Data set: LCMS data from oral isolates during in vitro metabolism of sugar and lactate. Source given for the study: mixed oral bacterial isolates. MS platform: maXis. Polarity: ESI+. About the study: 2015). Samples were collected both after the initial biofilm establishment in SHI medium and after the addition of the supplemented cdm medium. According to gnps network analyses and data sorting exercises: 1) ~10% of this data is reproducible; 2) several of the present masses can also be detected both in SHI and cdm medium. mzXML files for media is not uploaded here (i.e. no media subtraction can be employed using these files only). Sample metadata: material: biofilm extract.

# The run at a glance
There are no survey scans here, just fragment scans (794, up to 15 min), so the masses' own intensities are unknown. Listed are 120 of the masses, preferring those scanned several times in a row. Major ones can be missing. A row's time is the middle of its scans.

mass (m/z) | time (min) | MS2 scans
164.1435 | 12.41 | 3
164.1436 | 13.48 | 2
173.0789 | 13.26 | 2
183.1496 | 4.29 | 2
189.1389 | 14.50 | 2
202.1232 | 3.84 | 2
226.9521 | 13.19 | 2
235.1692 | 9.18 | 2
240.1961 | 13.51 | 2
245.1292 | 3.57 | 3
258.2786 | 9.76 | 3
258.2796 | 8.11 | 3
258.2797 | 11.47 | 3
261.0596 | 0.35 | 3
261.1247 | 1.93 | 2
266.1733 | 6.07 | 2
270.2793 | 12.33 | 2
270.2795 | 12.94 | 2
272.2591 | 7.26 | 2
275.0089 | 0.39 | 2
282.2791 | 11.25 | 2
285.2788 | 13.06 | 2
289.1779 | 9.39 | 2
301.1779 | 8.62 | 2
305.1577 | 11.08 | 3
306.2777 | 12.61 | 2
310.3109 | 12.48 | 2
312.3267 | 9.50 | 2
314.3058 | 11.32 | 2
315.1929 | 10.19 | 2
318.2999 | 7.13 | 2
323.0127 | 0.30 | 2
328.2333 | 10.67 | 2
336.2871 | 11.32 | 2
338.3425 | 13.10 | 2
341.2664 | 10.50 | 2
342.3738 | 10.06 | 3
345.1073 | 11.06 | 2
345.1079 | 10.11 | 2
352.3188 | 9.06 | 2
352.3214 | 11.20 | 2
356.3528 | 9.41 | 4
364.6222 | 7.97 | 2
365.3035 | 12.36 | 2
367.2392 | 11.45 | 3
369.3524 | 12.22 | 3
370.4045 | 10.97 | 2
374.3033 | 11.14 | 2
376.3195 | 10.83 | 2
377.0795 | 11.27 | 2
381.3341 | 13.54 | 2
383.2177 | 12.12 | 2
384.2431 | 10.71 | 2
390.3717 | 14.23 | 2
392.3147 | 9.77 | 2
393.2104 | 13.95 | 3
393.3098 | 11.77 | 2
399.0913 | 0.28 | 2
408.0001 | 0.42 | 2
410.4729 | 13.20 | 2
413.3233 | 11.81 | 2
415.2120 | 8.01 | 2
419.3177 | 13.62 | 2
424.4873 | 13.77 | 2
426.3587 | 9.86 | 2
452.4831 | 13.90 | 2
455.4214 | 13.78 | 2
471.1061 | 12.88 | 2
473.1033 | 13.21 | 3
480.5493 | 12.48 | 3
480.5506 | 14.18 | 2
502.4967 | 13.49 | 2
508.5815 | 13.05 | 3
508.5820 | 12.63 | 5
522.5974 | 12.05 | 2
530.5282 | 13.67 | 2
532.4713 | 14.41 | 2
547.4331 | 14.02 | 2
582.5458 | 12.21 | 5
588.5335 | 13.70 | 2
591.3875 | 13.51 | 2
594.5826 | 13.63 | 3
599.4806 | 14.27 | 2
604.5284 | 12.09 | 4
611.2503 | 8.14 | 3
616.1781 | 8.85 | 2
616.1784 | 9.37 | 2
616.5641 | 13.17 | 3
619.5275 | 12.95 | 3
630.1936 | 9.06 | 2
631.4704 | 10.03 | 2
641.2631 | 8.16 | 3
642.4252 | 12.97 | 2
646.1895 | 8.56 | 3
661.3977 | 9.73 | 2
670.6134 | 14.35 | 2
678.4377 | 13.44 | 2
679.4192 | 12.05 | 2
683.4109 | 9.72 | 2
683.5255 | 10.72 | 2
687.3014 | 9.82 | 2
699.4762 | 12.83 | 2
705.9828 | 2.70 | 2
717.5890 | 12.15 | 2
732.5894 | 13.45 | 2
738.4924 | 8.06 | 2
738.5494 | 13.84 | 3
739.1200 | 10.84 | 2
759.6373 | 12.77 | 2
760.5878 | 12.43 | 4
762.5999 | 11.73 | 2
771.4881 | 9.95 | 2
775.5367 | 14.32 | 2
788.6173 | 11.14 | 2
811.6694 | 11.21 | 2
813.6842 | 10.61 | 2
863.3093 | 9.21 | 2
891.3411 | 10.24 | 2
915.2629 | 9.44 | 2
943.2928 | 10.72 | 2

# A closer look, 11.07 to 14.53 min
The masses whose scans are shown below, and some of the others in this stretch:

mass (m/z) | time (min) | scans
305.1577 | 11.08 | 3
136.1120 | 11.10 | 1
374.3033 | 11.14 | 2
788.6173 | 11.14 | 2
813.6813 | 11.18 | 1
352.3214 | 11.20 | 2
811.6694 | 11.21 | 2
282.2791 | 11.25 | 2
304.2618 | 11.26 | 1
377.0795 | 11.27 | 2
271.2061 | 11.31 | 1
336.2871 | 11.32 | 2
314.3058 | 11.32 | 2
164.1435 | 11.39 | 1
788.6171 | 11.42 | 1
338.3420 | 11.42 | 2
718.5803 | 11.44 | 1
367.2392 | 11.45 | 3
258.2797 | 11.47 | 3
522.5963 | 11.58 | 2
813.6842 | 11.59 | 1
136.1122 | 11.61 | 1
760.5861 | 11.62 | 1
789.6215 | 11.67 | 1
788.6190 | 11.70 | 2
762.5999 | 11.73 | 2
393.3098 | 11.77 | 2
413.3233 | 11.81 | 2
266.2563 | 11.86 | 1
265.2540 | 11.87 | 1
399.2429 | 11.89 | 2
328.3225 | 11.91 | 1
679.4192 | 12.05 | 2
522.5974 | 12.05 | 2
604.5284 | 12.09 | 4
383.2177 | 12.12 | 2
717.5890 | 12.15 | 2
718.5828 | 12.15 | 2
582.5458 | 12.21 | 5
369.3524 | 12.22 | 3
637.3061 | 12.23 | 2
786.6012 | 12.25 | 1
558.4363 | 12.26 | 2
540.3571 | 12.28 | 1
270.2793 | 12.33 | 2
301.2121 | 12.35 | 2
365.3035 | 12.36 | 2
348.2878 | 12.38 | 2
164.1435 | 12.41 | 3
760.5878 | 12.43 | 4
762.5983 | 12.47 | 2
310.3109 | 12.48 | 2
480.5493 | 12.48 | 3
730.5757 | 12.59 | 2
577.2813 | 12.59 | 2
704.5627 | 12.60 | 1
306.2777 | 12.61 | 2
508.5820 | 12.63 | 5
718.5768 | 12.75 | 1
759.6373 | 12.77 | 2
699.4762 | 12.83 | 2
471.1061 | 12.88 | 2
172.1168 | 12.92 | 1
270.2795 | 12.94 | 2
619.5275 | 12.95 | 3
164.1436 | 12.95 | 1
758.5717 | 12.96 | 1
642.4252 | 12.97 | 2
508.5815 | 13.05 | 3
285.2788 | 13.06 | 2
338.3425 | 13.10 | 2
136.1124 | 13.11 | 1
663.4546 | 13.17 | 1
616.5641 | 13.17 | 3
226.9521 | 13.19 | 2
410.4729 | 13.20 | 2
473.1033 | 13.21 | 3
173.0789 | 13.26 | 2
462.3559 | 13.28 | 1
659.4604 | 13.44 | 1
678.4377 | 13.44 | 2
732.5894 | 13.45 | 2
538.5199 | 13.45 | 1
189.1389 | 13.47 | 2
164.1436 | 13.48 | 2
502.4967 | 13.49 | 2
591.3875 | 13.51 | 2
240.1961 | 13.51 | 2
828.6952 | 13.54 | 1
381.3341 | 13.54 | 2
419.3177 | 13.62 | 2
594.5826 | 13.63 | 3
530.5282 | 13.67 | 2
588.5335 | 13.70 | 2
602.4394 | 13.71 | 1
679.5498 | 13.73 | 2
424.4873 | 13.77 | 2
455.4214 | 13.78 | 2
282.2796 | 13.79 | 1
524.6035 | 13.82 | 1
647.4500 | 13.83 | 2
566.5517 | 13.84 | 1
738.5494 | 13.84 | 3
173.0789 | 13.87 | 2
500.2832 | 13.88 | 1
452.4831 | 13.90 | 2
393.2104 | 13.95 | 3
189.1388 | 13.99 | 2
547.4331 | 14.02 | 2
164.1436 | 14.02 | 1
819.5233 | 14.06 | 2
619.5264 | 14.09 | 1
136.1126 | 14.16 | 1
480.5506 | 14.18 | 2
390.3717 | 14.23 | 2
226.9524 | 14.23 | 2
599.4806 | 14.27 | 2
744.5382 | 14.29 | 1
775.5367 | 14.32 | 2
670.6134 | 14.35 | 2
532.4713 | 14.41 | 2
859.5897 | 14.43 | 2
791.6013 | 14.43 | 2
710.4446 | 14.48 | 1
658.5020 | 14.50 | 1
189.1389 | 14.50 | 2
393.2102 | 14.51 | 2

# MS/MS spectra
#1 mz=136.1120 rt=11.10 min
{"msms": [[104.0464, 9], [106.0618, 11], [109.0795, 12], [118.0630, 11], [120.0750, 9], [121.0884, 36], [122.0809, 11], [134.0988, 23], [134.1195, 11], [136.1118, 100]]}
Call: Ion formula probably C9H14N+.

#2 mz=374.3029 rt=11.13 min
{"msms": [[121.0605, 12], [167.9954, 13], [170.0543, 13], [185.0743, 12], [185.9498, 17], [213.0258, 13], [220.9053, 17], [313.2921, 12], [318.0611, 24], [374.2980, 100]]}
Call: Ion formula probably C22H41NNaO2+. This ion alone may not settle the call. Much of the strong signal is not assigned to this ion.

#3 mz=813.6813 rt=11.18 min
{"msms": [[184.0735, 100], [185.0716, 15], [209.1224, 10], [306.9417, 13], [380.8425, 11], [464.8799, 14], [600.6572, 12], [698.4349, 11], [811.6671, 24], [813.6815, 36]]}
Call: Tentatively the lipid SM 42:3;O2 (C47H91N2O6P, [M+H]+). The selected precursor is its M+2 isotope peak. (p = 0.67)

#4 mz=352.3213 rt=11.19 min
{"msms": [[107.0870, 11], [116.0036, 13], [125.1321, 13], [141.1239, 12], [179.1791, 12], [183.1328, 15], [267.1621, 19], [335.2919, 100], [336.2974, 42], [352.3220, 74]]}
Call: Assigned ions: 335.2919 C22H39O2+, 125.1321 C9H17+. Ion formula probably C22H42NO2+.

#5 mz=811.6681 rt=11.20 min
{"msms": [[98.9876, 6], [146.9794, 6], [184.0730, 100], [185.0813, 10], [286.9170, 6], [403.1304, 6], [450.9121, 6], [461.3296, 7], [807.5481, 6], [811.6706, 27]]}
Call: Likely formula C47H91N2O6P ([M+H]+, ion C47H92N2O6P+). (p = 0.74) Class: Sphingolipids.

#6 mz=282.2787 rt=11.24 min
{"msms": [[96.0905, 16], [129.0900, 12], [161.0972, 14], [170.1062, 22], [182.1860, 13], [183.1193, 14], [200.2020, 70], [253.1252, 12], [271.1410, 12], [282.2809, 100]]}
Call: Ion formula probably C18H36NO+. This scan alone may not settle the call.

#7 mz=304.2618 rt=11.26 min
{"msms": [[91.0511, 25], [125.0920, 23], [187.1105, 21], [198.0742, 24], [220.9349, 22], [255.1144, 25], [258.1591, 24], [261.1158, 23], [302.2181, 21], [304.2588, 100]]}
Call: Ion formula C18H35NNaO+; adduct and structure open. This ion alone may not settle the call. Much of the strong signal is not assigned to this ion.

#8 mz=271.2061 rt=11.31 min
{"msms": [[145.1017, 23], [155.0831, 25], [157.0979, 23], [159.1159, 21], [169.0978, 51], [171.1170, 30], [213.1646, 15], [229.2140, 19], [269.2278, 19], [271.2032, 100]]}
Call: Ion formula C19H27O+; adduct and structure open. This scan alone may not settle the call.

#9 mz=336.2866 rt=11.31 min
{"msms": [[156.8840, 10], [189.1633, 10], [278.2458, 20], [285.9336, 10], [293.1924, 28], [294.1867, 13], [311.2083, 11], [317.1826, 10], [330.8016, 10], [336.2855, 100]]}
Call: Ion formula probably C19H39NNaO2+. This ion alone may not settle the call.

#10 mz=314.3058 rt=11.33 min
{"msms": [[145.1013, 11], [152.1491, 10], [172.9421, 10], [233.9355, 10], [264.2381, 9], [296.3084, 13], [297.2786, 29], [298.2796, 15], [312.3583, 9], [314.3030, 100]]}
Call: Ion formula probably C19H40NO2+.

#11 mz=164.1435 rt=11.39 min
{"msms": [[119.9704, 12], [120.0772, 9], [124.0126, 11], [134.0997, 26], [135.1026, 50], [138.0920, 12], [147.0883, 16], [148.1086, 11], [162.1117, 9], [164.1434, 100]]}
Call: Likely formula C11H17N ([M+H]+, ion C11H18N+).

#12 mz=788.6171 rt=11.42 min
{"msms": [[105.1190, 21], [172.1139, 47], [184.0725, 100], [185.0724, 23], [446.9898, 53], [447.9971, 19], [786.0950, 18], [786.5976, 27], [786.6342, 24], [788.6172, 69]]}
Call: phosphatidylcholine; PC 36:1; C44H86NO8P; [M+H]+.

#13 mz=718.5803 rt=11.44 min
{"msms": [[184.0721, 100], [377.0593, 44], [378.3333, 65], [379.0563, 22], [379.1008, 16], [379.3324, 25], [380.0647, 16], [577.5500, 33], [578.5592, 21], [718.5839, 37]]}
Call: Assigned ions: 378.3333 C24H44NO2+, 184.0721 C5H15NO4P+. Lipid: PC O-32:1 (C40H80NO7P, [M+H]+). Sum composition; the individual chains are not resolved.

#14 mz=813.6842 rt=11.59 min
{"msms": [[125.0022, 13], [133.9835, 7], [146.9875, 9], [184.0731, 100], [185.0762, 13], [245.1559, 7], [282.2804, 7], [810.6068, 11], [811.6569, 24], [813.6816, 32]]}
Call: Fragments: 282.2804 C18H36NO+, 245.1559 C16H21O2+. Lipid: SM 42:2;O2 (C47H93N2O6P, [M+H]+). Only the total of carbons and double bonds is known.

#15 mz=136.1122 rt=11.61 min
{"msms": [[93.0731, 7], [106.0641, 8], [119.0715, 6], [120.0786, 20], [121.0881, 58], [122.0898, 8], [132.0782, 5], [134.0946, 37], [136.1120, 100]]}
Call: Ion formula C9H14N+; adduct and structure open. (p = 1.00) Class: Pyridines and derivatives.

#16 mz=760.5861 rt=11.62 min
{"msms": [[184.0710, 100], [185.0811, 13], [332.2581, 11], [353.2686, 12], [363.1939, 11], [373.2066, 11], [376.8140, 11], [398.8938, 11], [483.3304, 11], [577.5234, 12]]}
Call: Lipid: PC 34:1 (C42H82NO8P, [M+H]+).

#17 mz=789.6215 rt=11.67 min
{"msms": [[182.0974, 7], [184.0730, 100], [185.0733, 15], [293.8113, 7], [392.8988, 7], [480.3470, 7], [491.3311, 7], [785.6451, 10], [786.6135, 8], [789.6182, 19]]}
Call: Tentatively the lipid PC 36:1 (C44H86NO8P, [M+H]+). The selected precursor is its M+1 isotope peak. (p = 0.62)

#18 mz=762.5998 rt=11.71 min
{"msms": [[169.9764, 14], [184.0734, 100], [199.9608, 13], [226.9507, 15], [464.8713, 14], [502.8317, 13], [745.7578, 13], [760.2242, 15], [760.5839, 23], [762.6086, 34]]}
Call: Level 3: PC 34:0 | C42H84NO8P | [M+H]+.

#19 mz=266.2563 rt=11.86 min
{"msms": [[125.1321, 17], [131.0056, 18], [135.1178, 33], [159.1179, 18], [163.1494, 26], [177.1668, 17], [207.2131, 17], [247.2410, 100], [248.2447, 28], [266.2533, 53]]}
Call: Ion formula probably C18H33O+. The selected precursor is its M+1 isotope peak.

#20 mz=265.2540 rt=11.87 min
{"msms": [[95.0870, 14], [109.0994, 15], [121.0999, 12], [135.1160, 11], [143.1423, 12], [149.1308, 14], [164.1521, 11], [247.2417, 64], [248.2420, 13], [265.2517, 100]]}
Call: Assigned product ions: 247.2417 C18H31+, 149.1308 C11H17+, 109.0994 C8H13+, 95.0870 C7H11+. Ion formula C18H33O+; adduct and structure open. (p = 0.99)

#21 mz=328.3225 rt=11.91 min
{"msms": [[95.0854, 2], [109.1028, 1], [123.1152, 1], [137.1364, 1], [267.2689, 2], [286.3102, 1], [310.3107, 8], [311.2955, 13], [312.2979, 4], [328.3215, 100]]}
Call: Ion formula C20H42NO2+; adduct and structure open. (p = 1.00) Class: Organonitrogen compounds.

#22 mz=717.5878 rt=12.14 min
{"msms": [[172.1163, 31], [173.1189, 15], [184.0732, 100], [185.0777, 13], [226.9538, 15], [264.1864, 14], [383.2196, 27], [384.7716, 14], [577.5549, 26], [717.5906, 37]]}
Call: Tentatively the lipid SM 35:1;O2 (C40H81N2O6P, [M+H]+).

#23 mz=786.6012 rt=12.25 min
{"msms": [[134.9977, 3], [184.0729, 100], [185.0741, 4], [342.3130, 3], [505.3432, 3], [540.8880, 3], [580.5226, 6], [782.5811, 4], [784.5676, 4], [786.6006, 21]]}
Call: [M+H]+ of PC 36:2, C44H84NO8P (rule-based lipid annotation). Sum composition; the individual chains are not resolved.

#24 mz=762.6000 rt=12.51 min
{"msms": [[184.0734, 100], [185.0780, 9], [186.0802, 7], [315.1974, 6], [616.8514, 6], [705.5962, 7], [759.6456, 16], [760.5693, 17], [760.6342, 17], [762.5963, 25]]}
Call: phosphatidylcholine; PC 34:0; C42H84NO8P; [M+H]+. Only the total of carbons and double bonds is known.

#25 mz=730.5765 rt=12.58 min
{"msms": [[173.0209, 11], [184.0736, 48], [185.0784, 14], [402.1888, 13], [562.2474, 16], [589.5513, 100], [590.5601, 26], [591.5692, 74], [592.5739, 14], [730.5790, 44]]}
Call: Ion formula C41H81NO7P+; adduct and structure open. (p = 0.93) Class: Glycerophospholipids.

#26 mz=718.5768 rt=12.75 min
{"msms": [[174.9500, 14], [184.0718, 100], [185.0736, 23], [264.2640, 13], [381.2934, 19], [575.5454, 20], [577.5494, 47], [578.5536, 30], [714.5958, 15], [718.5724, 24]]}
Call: ether phosphatidylcholine; PC O-32:1; C40H80NO7P; [M+H]+. Only the total of carbons and double bonds is known.

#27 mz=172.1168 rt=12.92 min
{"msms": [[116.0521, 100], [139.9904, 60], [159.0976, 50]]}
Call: Ion formula probably C9H18NS+.

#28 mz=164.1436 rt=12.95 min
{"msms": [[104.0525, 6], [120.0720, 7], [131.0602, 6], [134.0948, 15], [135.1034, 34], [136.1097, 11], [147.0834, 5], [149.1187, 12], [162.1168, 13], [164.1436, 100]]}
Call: Likely formula C11H17N ([M+H]+, ion C11H18N+). (p = 0.93)

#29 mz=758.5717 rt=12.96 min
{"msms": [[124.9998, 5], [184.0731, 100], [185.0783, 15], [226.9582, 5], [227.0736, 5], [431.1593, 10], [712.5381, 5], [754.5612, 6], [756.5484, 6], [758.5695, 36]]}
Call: PC 34:2, C42H80NO8P, [M+H]+; phosphatidylcholine by its class-specific fragments. Sum composition; the individual chains are not resolved.

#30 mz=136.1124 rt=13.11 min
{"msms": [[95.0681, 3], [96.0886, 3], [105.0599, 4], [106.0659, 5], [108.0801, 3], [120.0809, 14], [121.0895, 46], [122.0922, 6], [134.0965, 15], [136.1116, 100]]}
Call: Ion formula C9H14N+; adduct and structure open. (p = 1.00) Class: Pyridines and derivatives.

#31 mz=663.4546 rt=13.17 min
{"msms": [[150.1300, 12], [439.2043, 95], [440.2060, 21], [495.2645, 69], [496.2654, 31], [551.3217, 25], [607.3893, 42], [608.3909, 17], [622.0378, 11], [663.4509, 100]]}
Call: Assigned ions: 607.3893 C38H56O4P+, 495.2645 C30H40O4P+, 439.2043 C26H32O4P+. [M+H]+ of C42H63O4P. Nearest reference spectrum Tris(2,4-di-tert-butylphenyl)phosphate, c1c(C(C)(C)C)ccc(OP(=O)(Oc2ccc(C(C)(C)C)cc2C(C)(C)C)Oc2ccc(C(C)(C)C)cc2C(C)(C)C)c1C(C)(C)C; the fit is partial, so an isomer is as likely. Belongs to Organic phosphoric acids and derivatives.

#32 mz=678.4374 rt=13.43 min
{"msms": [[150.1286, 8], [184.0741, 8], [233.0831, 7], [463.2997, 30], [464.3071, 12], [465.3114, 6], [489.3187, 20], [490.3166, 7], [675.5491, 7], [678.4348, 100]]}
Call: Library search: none. Candidate ion formulas, none certain: C34H65NO10P+, score 0.10; C41H60NO7+, score 0.08. Fragments with one fitting formula: 150.1286 C10H16N+.

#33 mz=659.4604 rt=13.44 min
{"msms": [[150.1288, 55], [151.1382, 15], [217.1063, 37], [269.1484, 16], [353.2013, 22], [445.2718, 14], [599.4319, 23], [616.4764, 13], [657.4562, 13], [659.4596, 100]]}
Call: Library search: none. No formula scored well. Precursor loses C2H4O2 to 599.4319. Fragments with one fitting formula: 150.1288 C10H16N+.

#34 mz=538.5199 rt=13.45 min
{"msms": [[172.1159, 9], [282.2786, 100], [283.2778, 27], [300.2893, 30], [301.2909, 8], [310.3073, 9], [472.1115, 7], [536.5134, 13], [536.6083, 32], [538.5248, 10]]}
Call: Fragments: 310.3073 C20H40NO+, 300.2893 C18H38NO2+, 282.2786 C18H36NO+. Ion formula C34H68NO3+; adduct and structure open. (p = 0.98)

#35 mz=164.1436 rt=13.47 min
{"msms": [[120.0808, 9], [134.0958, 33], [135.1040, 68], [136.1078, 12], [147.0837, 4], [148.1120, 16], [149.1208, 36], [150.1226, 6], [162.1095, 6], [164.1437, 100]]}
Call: Likely formula C11H17N ([M+H]+, ion C11H18N+). (p = 0.98) Class: Pyridines and derivatives.

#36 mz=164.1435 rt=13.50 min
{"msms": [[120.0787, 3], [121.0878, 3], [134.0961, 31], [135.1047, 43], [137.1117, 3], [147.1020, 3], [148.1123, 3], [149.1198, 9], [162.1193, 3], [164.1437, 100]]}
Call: Likely formula C11H17N ([M+H]+, ion C11H18N+). (p = 0.96)

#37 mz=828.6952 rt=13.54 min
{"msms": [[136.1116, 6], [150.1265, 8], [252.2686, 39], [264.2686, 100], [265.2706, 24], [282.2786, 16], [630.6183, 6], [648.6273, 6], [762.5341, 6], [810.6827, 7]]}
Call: Likely formula C48H93NO9 ([M+H]+, ion C48H94NO9+). (p = 0.94). Class: Sphingolipids.
Chance of each structure for C48H93NO9 [M+H]+: CCCCCCCCCCCCCC=CC(O)C(COC1OC(CO)C(O)C(O)C1O)NC(=O)OCCCCCCCCCCCCCCCCCCCCCCC (0.21); none of these (0.79)

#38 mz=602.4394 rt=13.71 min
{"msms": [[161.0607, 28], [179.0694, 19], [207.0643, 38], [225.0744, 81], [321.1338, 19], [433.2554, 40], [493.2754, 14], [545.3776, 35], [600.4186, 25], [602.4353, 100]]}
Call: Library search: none. Candidate ion formulas, none certain: C36H60NO6+, score 0.13.

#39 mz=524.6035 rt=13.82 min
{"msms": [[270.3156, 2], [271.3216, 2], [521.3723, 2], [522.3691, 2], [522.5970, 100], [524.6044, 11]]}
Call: Reads as inorganic or metal-containing ion. (p = 0.80)

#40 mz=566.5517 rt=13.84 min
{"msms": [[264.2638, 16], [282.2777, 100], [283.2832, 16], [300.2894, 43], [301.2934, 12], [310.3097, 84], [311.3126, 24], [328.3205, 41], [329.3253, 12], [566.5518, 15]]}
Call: Likely formula C36H71NO3 ([M+H]+, ion C36H72NO3+). (p = 0.95). Class: Fatty Acyls.
Chance of each structure for C36H71NO3 [M+H]+: CCCCCCCCCCCCCCCCCC(=O)NCCOC(=O)CCCCCCCCCCCCCCC (in silico) (0.08); CCCCCCCCCCCCCCCCCC(=O)OCCNC(=O)CCCCCCCCCCCCCCC (in silico) (0.06); N-hexadecanoyl-N-(2-hydroxyethyl)octadecanamide, CCCCCCCCCCCCCCCCCC(=O)N(CCO)C(=O)CCCCCCCCCCCCCCC (0.05); none of these (0.81)

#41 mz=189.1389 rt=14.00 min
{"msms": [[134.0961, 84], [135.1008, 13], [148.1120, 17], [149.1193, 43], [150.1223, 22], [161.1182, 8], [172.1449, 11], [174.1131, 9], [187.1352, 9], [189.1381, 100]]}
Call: Peaks explained: 148.1120 C10H14N+, 134.0961 C9H12N+. Ion formula C12H17N2+; adduct and structure open. (p = 0.99)

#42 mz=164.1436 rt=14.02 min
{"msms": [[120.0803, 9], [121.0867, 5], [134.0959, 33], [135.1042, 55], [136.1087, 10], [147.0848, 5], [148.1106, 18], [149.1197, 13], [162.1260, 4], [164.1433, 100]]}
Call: Likely formula C11H17N ([M+H]+, ion C11H18N+). (p = 0.98) Class: Pyridines and derivatives.

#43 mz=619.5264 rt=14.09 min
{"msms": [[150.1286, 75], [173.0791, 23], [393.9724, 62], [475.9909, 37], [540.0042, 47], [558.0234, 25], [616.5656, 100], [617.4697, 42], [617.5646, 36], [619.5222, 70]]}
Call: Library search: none. No formula scored well. Fragments with one fitting formula: 150.1286 C10H16N+.

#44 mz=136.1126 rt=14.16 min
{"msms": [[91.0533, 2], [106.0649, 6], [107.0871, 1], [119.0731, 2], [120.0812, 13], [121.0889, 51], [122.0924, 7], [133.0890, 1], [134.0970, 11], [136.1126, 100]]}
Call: Ion formula C9H14N+; adduct and structure open. (p = 1.00) Class: Pyridines and derivatives.

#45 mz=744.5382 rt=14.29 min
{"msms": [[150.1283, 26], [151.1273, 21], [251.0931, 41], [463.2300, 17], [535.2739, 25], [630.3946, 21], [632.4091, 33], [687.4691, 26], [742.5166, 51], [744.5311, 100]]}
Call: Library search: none. No formula scored well. Fragments with one fitting formula: 150.1283 C10H16N+.

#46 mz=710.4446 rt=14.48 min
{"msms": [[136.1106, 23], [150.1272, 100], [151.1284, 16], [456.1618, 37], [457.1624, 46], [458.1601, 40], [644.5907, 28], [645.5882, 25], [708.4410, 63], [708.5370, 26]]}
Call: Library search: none. No formula scored well.

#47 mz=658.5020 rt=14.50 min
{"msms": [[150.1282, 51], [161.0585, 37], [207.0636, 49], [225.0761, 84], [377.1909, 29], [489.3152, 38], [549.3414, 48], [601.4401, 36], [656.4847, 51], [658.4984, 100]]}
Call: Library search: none. No formula scored well. Fragments with one fitting formula: 150.1282 C10H16N+.

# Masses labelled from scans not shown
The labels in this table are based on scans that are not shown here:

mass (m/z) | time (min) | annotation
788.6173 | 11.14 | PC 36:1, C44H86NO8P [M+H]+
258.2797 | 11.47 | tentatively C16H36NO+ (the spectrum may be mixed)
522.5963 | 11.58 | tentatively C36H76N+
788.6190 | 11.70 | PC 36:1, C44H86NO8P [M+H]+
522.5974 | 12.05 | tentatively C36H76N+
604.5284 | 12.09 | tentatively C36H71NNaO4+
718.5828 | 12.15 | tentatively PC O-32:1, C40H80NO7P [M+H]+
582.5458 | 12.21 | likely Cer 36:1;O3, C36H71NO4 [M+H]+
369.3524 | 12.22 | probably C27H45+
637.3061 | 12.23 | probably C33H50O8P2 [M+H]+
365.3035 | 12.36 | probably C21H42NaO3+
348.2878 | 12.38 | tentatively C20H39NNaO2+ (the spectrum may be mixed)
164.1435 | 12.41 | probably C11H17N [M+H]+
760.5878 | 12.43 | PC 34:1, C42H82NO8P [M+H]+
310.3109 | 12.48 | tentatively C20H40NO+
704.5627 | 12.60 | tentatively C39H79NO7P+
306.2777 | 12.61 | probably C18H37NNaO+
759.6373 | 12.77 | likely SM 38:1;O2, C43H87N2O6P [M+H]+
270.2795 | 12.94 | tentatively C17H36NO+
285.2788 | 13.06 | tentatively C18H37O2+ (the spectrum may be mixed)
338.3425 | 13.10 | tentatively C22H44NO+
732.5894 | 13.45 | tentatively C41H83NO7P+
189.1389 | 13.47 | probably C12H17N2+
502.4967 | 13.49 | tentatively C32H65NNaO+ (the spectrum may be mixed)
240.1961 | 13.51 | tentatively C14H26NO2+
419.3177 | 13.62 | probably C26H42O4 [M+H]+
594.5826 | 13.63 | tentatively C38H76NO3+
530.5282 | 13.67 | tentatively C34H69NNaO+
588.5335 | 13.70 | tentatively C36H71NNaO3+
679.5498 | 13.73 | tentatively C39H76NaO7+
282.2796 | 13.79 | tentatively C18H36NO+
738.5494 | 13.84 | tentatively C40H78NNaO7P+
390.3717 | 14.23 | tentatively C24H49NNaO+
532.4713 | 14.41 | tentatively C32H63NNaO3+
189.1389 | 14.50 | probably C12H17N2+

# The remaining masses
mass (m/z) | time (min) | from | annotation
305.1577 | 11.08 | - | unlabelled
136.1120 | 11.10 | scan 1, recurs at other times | tentatively C9H14N+ (perhaps background, or a peak's tail)
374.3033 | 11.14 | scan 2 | tentatively C22H41NNaO2+ (the spectrum may be mixed)
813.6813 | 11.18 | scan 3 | perhaps an isotope peak of C47H92N2O6P+
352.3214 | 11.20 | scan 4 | tentatively C22H42NO2+
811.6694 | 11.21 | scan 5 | probably C47H91N2O6P [M+H]+
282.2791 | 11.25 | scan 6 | tentatively C18H36NO+
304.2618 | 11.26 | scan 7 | probably C18H35NNaO+ (the spectrum may be mixed)
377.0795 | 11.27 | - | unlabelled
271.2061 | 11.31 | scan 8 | probably C19H27O+
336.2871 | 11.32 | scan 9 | tentatively C19H39NNaO2+
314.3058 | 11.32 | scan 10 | tentatively C19H40NO2+
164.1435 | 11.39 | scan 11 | probably C11H17N [M+H]+
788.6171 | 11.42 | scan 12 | PC 36:1, C44H86NO8P [M+H]+
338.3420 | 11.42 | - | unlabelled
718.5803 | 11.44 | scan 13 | PC O-32:1, C40H80NO7P [M+H]+
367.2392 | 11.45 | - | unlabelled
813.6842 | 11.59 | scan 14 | SM 42:2;O2, C47H93N2O6P [M+H]+
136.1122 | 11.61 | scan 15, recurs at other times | C9H14N+ (perhaps background, or a peak's tail)
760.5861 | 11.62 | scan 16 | PC 34:1, C42H82NO8P [M+H]+
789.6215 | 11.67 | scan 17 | perhaps an isotope peak of C44H87NO8P+
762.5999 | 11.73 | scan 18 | PC 34:0, C42H84NO8P [M+H]+
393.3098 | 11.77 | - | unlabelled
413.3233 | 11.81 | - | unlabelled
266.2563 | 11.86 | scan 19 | perhaps an isotope peak of C18H33O+
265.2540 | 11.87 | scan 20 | C18H33O+
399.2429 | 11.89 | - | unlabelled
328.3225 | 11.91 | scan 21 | C20H42NO2+
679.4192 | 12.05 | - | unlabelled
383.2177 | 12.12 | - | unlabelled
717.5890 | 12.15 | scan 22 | tentatively SM 35:1;O2, C40H81N2O6P [M+H]+
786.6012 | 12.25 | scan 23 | PC 36:2, C44H84NO8P [M+H]+
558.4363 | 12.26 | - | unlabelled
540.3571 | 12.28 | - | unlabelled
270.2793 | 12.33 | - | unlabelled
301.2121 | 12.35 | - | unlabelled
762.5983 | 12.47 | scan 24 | PC 34:0, C42H84NO8P [M+H]+
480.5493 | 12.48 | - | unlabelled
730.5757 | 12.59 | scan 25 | C41H81NO7P+
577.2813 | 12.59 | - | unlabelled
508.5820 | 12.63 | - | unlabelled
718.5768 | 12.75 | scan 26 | PC O-32:1, C40H80NO7P [M+H]+
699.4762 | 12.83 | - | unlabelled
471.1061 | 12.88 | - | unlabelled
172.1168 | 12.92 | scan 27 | tentatively C9H18NS+
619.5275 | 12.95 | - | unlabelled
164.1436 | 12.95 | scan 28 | probably C11H17N [M+H]+
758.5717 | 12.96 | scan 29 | PC 34:2, C42H80NO8P [M+H]+
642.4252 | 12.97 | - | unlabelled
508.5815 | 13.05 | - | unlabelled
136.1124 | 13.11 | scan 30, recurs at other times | C9H14N+ (perhaps background, or a peak's tail)
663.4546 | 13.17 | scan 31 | tentatively Tris(2,4-di-tert-butylphenyl)phosphate or an isomer, C42H63O4P [M+H]+, usually a lab contaminant
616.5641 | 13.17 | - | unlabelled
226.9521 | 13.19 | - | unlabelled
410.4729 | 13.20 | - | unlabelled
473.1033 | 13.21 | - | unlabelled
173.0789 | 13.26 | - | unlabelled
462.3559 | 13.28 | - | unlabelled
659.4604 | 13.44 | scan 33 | unlabelled
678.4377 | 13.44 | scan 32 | unlabelled
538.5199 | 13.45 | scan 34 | C34H68NO3+
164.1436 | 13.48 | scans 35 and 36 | probably C11H17N [M+H]+
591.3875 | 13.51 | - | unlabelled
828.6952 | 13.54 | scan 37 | probably C48H93NO9 [M+H]+
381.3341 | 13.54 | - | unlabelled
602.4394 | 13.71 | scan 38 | unlabelled
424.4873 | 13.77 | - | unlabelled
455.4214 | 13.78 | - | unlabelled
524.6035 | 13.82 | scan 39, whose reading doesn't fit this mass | unlabelled
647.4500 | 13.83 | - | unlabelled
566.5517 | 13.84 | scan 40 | probably C36H71NO3 [M+H]+
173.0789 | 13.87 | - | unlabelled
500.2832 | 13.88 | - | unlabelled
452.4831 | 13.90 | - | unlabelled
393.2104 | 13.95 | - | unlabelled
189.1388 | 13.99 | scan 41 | C12H17N2+
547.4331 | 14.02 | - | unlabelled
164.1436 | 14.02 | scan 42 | probably C11H17N [M+H]+
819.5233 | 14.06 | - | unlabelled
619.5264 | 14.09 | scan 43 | unlabelled
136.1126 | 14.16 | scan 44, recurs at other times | C9H14N+ (perhaps background, or a peak's tail)
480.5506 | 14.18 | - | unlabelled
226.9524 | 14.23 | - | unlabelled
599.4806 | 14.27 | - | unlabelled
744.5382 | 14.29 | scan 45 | unlabelled
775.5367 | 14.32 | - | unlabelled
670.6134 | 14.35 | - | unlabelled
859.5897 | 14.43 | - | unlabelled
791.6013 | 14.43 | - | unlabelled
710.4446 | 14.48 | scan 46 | unlabelled
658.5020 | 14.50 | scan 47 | unlabelled
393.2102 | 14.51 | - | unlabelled